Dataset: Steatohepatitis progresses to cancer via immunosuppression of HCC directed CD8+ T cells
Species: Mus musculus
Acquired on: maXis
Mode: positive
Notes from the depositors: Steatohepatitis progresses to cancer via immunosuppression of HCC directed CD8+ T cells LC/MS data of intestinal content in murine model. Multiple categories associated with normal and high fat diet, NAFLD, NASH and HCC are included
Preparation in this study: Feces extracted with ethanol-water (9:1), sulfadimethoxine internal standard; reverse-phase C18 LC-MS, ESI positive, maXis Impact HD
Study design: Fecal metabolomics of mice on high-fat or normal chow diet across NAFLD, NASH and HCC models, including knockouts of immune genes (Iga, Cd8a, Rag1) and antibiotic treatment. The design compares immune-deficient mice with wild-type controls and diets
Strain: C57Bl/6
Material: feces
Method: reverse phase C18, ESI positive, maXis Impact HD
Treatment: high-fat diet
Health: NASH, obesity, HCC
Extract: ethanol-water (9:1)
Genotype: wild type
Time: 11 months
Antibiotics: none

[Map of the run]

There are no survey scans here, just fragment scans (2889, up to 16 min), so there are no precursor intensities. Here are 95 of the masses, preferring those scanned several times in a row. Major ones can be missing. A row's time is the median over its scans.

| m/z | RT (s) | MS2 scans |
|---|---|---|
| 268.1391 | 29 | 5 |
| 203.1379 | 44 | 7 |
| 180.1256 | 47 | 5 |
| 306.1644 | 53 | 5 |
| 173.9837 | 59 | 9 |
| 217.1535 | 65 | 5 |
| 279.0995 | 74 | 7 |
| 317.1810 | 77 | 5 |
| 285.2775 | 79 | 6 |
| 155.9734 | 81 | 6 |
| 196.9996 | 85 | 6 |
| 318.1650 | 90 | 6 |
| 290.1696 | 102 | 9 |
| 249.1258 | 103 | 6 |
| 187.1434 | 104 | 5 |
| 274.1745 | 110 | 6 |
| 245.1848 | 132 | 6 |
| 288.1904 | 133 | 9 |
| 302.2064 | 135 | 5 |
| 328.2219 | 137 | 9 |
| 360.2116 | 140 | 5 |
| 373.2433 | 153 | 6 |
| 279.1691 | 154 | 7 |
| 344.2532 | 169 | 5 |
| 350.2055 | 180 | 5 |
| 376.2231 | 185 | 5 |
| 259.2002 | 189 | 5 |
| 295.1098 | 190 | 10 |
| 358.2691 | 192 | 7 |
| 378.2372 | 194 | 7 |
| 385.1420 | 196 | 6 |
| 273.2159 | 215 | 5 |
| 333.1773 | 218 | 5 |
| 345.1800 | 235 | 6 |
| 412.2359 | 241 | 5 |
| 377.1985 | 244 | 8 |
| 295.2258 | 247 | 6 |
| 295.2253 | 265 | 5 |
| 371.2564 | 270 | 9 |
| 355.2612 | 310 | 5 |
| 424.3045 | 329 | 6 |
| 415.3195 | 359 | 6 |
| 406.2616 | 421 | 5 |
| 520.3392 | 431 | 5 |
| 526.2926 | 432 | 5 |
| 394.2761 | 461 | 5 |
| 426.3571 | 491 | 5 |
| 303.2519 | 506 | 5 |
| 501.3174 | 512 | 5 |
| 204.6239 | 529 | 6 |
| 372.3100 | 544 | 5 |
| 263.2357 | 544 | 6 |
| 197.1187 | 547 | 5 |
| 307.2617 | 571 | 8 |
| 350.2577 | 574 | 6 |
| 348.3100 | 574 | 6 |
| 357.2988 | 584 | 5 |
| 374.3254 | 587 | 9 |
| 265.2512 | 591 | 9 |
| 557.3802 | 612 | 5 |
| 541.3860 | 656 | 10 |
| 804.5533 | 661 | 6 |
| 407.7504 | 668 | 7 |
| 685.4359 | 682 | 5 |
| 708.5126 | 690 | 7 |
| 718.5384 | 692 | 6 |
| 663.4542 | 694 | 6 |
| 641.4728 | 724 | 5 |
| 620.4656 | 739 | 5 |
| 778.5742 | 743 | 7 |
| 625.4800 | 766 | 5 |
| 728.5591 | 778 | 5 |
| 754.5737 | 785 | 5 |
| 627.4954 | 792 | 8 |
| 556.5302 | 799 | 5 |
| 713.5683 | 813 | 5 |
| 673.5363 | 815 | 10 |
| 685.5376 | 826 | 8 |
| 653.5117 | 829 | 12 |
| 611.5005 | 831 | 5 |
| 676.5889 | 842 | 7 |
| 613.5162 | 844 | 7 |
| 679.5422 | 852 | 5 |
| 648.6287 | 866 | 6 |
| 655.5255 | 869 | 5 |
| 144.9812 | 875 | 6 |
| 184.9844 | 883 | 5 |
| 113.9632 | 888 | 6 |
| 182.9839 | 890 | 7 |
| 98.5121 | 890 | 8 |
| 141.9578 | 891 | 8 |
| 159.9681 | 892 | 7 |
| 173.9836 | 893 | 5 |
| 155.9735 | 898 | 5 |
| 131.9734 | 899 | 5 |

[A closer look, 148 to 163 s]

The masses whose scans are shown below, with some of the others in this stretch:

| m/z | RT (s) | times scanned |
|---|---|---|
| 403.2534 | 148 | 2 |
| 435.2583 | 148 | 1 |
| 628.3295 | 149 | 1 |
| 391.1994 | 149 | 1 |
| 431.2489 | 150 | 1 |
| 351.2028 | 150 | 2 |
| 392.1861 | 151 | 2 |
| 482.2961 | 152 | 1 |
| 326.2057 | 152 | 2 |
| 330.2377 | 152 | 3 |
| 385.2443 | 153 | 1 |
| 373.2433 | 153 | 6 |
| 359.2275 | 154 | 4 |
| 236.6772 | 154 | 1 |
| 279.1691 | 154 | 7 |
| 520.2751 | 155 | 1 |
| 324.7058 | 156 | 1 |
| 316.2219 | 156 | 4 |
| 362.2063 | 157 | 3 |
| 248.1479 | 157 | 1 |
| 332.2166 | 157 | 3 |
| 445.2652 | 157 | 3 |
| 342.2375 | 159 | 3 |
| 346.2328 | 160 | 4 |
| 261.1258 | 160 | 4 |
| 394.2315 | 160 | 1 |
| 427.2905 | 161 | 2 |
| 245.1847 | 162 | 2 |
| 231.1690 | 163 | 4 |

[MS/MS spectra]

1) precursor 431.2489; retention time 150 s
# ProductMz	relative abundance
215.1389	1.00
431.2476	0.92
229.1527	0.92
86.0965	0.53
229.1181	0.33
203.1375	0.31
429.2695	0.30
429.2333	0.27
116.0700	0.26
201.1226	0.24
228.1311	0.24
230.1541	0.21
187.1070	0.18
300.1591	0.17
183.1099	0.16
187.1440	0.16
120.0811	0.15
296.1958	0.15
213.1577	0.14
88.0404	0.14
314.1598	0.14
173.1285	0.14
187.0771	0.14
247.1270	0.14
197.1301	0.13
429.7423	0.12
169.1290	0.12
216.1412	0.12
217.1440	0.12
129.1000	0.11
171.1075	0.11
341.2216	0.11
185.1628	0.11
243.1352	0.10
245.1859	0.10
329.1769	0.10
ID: C19H35N4O7+; most likely C19H34N4O7 as [M+H]+. No structure assigned. A better scan would help confirm this. Confidence 0.91.

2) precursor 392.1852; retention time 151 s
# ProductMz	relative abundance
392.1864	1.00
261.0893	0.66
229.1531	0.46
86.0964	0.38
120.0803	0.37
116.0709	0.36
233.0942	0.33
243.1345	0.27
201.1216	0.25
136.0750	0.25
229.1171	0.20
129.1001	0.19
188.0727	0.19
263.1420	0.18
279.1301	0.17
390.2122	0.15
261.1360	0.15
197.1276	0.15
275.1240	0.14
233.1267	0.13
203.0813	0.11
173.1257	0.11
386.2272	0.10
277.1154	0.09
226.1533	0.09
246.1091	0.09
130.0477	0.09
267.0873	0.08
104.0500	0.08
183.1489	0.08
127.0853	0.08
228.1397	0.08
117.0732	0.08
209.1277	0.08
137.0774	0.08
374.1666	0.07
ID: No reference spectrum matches. No formula scored well. Losses from the precursor: C5H7NO3 to 263.1420. Fragments with one fitting formula: 120.0803 C8H10N+, 116.0709 C5H10NO2+, 104.0500 C7H6N+, 86.0964 C5H12N+.

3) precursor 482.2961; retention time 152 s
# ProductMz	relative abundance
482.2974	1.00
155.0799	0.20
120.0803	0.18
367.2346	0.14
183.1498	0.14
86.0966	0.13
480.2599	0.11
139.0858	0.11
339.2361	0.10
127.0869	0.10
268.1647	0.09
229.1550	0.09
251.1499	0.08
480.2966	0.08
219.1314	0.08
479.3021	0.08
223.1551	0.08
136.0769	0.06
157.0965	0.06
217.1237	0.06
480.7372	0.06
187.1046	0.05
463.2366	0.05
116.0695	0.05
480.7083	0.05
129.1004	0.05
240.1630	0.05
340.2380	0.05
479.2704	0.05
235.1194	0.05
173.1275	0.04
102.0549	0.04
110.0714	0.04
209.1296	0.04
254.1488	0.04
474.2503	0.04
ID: C23H40N5O6+; most likely C23H39N5O6 as [M+H]+. No structure assigned. Confidence 0.88. Class: Polypeptides. A better scan would help confirm this.

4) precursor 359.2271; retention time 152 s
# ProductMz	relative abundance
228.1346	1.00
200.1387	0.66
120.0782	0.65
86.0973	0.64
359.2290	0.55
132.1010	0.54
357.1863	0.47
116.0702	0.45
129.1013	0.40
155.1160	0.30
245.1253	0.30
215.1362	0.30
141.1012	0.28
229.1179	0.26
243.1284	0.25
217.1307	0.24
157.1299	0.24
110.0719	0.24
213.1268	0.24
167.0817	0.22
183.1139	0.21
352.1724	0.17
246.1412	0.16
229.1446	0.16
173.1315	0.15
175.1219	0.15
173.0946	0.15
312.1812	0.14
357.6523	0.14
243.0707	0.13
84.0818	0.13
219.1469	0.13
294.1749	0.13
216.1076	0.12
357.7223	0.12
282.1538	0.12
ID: C16H31N4O5+; most likely C16H30N4O5 as [M+H]+. No structure assigned. A better scan would help confirm this. Confidence 0.90.

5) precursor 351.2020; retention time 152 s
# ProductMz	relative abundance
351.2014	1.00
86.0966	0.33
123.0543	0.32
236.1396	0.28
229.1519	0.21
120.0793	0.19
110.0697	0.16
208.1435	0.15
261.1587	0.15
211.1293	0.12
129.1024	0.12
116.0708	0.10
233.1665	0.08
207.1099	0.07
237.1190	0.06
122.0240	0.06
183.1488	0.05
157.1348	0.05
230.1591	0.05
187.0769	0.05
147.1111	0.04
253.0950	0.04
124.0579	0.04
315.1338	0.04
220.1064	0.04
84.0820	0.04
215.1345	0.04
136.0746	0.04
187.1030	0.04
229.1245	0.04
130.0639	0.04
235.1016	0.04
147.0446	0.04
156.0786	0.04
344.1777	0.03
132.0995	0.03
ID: C17H27N4O4+; most likely C17H26N4O4 as [M+H]+. No structure assigned. Confidence 0.87. Class: Carboxylic acids and derivatives. A better scan would help confirm this.

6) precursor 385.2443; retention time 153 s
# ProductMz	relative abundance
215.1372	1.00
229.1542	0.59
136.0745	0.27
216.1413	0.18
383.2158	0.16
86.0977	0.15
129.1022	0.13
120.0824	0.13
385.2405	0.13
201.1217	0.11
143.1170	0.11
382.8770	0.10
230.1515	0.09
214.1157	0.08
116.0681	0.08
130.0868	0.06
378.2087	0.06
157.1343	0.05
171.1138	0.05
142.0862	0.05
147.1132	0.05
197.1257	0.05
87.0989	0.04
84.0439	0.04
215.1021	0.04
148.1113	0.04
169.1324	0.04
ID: C18H33N4O5+; most likely C18H32N4O5 as [M+H]+. No structure assigned. Confidence 0.89.

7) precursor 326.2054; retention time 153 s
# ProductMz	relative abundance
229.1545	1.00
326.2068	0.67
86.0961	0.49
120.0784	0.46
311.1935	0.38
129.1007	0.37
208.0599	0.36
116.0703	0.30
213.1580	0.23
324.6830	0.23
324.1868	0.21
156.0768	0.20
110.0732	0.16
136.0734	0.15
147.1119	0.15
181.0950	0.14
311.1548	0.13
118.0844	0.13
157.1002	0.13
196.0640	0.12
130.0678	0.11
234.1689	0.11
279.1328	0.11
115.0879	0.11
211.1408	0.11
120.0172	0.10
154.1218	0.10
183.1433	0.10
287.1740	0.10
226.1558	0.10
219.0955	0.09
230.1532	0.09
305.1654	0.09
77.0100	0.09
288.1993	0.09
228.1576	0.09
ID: C16H28N3O4+; most likely C16H27N3O4 as [M+H]+. No structure assigned. A better scan would help confirm this. Confidence 0.88.

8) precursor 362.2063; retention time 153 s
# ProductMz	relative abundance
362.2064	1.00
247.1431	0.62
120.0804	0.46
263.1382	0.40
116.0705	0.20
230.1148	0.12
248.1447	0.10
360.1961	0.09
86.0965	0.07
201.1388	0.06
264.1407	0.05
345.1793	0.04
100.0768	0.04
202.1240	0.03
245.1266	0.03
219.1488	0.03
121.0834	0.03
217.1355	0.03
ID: Tentatively Val-Phe-Pro, CC(C)C(N)C(=O)NC(Cc1ccccc1)C(=O)N1CCCC1C(=O)O or a related isomer (C19H27N3O4, [M+H]+). Confidence 0.52. Class: Carboxylic acids and derivatives.

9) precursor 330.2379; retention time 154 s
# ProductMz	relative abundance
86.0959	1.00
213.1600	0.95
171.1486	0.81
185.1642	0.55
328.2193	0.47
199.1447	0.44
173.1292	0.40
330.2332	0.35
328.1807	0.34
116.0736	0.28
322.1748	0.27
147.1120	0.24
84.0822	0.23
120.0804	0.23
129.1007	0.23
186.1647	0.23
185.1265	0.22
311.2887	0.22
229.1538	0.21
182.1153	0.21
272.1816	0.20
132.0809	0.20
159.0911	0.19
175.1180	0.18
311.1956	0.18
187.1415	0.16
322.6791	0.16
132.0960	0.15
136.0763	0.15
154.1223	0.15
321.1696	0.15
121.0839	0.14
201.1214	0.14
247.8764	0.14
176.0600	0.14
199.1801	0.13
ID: Tentative composition C16H32N3O4+. Confidence 0.55.
Ranked candidates for C16H31N3O4 [M+H]+: Leu-Val-Val, CC(C)CC(N)C(=O)NC(C(=O)NC(C(=O)O)C(C)C)C(C)C: 14% | Ile-Val-Val, CCC(C)C(N)C(=O)NC(C(=O)NC(C(=O)O)C(C)C)C(C)C: 8% | other: 78%

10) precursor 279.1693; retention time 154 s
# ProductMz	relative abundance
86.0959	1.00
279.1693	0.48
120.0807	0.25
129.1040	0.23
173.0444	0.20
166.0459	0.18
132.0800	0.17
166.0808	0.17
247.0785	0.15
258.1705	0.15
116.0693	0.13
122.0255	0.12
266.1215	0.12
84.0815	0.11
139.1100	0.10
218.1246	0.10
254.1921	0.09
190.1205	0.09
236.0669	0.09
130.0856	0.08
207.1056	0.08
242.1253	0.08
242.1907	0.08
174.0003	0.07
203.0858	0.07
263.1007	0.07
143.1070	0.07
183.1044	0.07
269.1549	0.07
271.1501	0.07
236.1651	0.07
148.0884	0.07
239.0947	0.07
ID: Peaks explained: 120.0807 C8H10N+, 86.0959 C5H12N+. Tentatively H-Ile-Phe, CCC(C)C(N)C(=O)NC(Cc1ccccc1)C(=O)O or a related isomer (C15H22N2O3, [M+H]+). Confidence 0.56. Class: Carboxylic acids and derivatives.

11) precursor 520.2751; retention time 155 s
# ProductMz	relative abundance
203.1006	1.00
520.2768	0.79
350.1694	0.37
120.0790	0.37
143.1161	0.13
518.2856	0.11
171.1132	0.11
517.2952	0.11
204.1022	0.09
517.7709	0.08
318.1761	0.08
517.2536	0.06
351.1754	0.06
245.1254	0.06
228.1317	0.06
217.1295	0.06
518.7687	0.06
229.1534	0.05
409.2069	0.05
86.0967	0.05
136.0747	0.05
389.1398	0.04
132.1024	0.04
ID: C25H38N5O7+; most likely C25H37N5O7 as [M+H]+. No structure assigned. Confidence 0.94. Class: Polypeptides.

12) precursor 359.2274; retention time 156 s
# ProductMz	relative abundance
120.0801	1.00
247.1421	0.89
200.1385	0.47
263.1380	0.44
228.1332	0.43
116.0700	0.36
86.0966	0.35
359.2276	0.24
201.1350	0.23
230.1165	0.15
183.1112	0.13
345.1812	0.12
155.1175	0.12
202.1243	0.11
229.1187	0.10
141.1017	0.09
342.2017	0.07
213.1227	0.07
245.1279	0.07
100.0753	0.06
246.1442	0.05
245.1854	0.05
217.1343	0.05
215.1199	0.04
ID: Tentative composition C16H31N4O5+. Confidence 0.59.

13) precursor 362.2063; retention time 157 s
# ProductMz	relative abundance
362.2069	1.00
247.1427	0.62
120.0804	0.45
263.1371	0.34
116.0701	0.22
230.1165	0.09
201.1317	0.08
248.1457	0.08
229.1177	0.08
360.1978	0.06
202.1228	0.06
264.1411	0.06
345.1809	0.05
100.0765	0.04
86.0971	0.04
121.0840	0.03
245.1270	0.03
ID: Tentatively Val-Phe-Pro, CC(C)C(N)C(=O)NC(Cc1ccccc1)C(=O)N1CCCC1C(=O)O or a related isomer (C19H27N3O4, [M+H]+). Confidence 0.52. Class: Carboxylic acids and derivatives.

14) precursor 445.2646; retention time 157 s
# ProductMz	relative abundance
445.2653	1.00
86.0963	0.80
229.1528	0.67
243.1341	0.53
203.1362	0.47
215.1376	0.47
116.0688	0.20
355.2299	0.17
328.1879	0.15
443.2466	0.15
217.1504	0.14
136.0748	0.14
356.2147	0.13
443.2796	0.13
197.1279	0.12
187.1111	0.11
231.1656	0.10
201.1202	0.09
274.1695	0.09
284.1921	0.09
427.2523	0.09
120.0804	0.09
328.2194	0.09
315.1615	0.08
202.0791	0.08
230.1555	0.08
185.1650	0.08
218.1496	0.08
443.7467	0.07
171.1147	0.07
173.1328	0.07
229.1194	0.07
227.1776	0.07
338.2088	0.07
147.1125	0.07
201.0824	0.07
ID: C20H37N4O7+; most likely C20H36N4O7 as [M+H]+. No structure assigned. Confidence 0.93.

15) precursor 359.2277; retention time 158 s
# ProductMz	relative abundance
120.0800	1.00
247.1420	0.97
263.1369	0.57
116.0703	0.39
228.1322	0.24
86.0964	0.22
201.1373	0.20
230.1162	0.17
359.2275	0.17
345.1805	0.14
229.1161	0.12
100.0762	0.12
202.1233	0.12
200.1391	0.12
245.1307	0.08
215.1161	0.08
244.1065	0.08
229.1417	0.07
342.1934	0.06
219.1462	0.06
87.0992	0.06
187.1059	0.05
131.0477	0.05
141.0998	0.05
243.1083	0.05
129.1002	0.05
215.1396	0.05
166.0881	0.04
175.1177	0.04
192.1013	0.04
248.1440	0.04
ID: Tentative composition C16H31N4O5+. Confidence 0.59.

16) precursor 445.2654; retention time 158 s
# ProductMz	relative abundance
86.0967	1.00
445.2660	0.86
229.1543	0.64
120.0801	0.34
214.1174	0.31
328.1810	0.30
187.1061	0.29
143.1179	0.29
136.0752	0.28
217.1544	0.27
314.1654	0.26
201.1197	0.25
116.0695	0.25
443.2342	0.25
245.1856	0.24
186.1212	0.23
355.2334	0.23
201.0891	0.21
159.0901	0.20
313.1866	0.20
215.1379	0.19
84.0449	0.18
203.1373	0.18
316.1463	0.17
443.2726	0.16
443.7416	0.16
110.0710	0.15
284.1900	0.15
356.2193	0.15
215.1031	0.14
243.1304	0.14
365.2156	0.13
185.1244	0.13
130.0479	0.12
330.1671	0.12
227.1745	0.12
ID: C20H37N4O7+; most likely C20H36N4O7 as [M+H]+. No structure assigned. A better scan would help confirm this. Confidence 0.75.

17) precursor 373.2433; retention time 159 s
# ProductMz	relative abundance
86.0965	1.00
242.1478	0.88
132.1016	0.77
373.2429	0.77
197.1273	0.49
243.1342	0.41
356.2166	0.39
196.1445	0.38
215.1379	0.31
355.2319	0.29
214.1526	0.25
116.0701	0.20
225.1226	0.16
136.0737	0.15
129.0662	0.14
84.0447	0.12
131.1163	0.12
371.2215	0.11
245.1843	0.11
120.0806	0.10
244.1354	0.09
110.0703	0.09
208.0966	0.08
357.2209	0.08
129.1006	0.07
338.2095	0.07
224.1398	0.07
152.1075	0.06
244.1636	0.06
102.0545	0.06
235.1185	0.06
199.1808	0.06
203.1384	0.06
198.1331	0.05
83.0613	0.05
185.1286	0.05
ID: Assigned product ions: 242.1478 C11H20N3O3+, 132.1016 C6H14NO2+, 86.0965 C5H12N+. Tentatively Gln-Leu-Ile, CCC(C)C(NC(=O)C(CC(C)C)NC(=O)C(N)CCC(N)=O)C(=O)O or a related isomer (C17H32N4O5, [M+H]+). Confidence 0.51.

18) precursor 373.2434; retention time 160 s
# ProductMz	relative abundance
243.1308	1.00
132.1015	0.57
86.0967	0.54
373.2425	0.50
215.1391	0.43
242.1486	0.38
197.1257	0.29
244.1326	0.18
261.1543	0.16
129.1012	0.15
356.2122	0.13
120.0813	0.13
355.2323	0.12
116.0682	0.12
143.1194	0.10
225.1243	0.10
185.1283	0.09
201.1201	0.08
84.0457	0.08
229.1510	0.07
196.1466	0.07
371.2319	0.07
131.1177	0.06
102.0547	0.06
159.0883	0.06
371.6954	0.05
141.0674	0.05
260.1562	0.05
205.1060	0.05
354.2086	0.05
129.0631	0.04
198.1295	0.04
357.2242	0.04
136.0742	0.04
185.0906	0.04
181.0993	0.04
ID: C17H33N4O5+; most likely C17H32N4O5 as [M+H]+. No structure assigned. Confidence 0.98.

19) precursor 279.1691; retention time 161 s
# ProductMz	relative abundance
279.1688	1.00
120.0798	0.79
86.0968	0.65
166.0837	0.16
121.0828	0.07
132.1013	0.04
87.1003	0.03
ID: Assigned product ions: 132.1013 C6H14NO2+, 120.0798 C8H10N+, 86.0968 C5H12N+. Tentatively H-Phe-Leu-OH, CC(C)CC(NC(=O)C(N)Cc1ccccc1)C(=O)O or a related isomer (C15H22N2O3, [M+H]+). Confidence 0.54. Class: Carboxylic acids and derivatives.

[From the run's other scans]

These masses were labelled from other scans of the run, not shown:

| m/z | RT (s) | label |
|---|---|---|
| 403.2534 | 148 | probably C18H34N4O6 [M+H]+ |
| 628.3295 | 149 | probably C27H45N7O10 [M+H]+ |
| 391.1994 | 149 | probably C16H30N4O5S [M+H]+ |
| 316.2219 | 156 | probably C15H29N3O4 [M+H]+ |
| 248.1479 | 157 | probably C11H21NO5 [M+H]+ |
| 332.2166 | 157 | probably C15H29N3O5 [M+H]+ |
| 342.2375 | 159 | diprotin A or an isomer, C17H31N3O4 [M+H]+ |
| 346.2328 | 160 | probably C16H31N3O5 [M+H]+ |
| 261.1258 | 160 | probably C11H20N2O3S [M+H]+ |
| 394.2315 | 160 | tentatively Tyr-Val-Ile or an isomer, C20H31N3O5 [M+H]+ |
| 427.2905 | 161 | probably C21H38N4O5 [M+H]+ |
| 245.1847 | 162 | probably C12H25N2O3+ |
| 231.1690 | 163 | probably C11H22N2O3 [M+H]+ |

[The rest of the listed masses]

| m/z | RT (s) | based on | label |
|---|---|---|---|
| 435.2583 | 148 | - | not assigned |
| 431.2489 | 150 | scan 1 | probably C19H34N4O7 [M+H]+ |
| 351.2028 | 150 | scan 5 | probably C17H26N4O4 [M+H]+ |
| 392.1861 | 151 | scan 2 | not assigned |
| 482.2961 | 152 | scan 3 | probably C23H39N5O6 [M+H]+ |
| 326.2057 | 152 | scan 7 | probably C16H27N3O4 [M+H]+ |
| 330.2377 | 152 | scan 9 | tentatively C16H32N3O4+ |
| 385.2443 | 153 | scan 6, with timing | probably [M+H-H2O]+ of the molecule that gives 403.2534 (C18H34N4O6) |
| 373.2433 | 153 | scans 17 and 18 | tentatively Gln-Leu-Ile or an isomer, C17H32N4O5 [M+H]+ |
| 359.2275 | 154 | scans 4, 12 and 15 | probably C16H30N4O5 [M+H]+ |
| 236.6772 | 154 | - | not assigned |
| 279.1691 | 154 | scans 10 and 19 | tentatively H-Ile-Phe or an isomer, C15H22N2O3 [M+H]+ |
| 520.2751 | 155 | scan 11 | probably C25H37N5O7 [M+H]+ |
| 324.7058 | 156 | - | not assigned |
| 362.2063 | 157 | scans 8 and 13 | tentatively Val-Phe-Pro or an isomer, C19H27N3O4 [M+H]+ |
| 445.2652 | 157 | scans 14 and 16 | probably C20H36N4O7 [M+H]+ |

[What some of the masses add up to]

- At 148 s, 2 masses probably come from one molecule, C18H34N4O6: 403.2534 [M+H]+ and 385.2443 [M+H-H2O]+.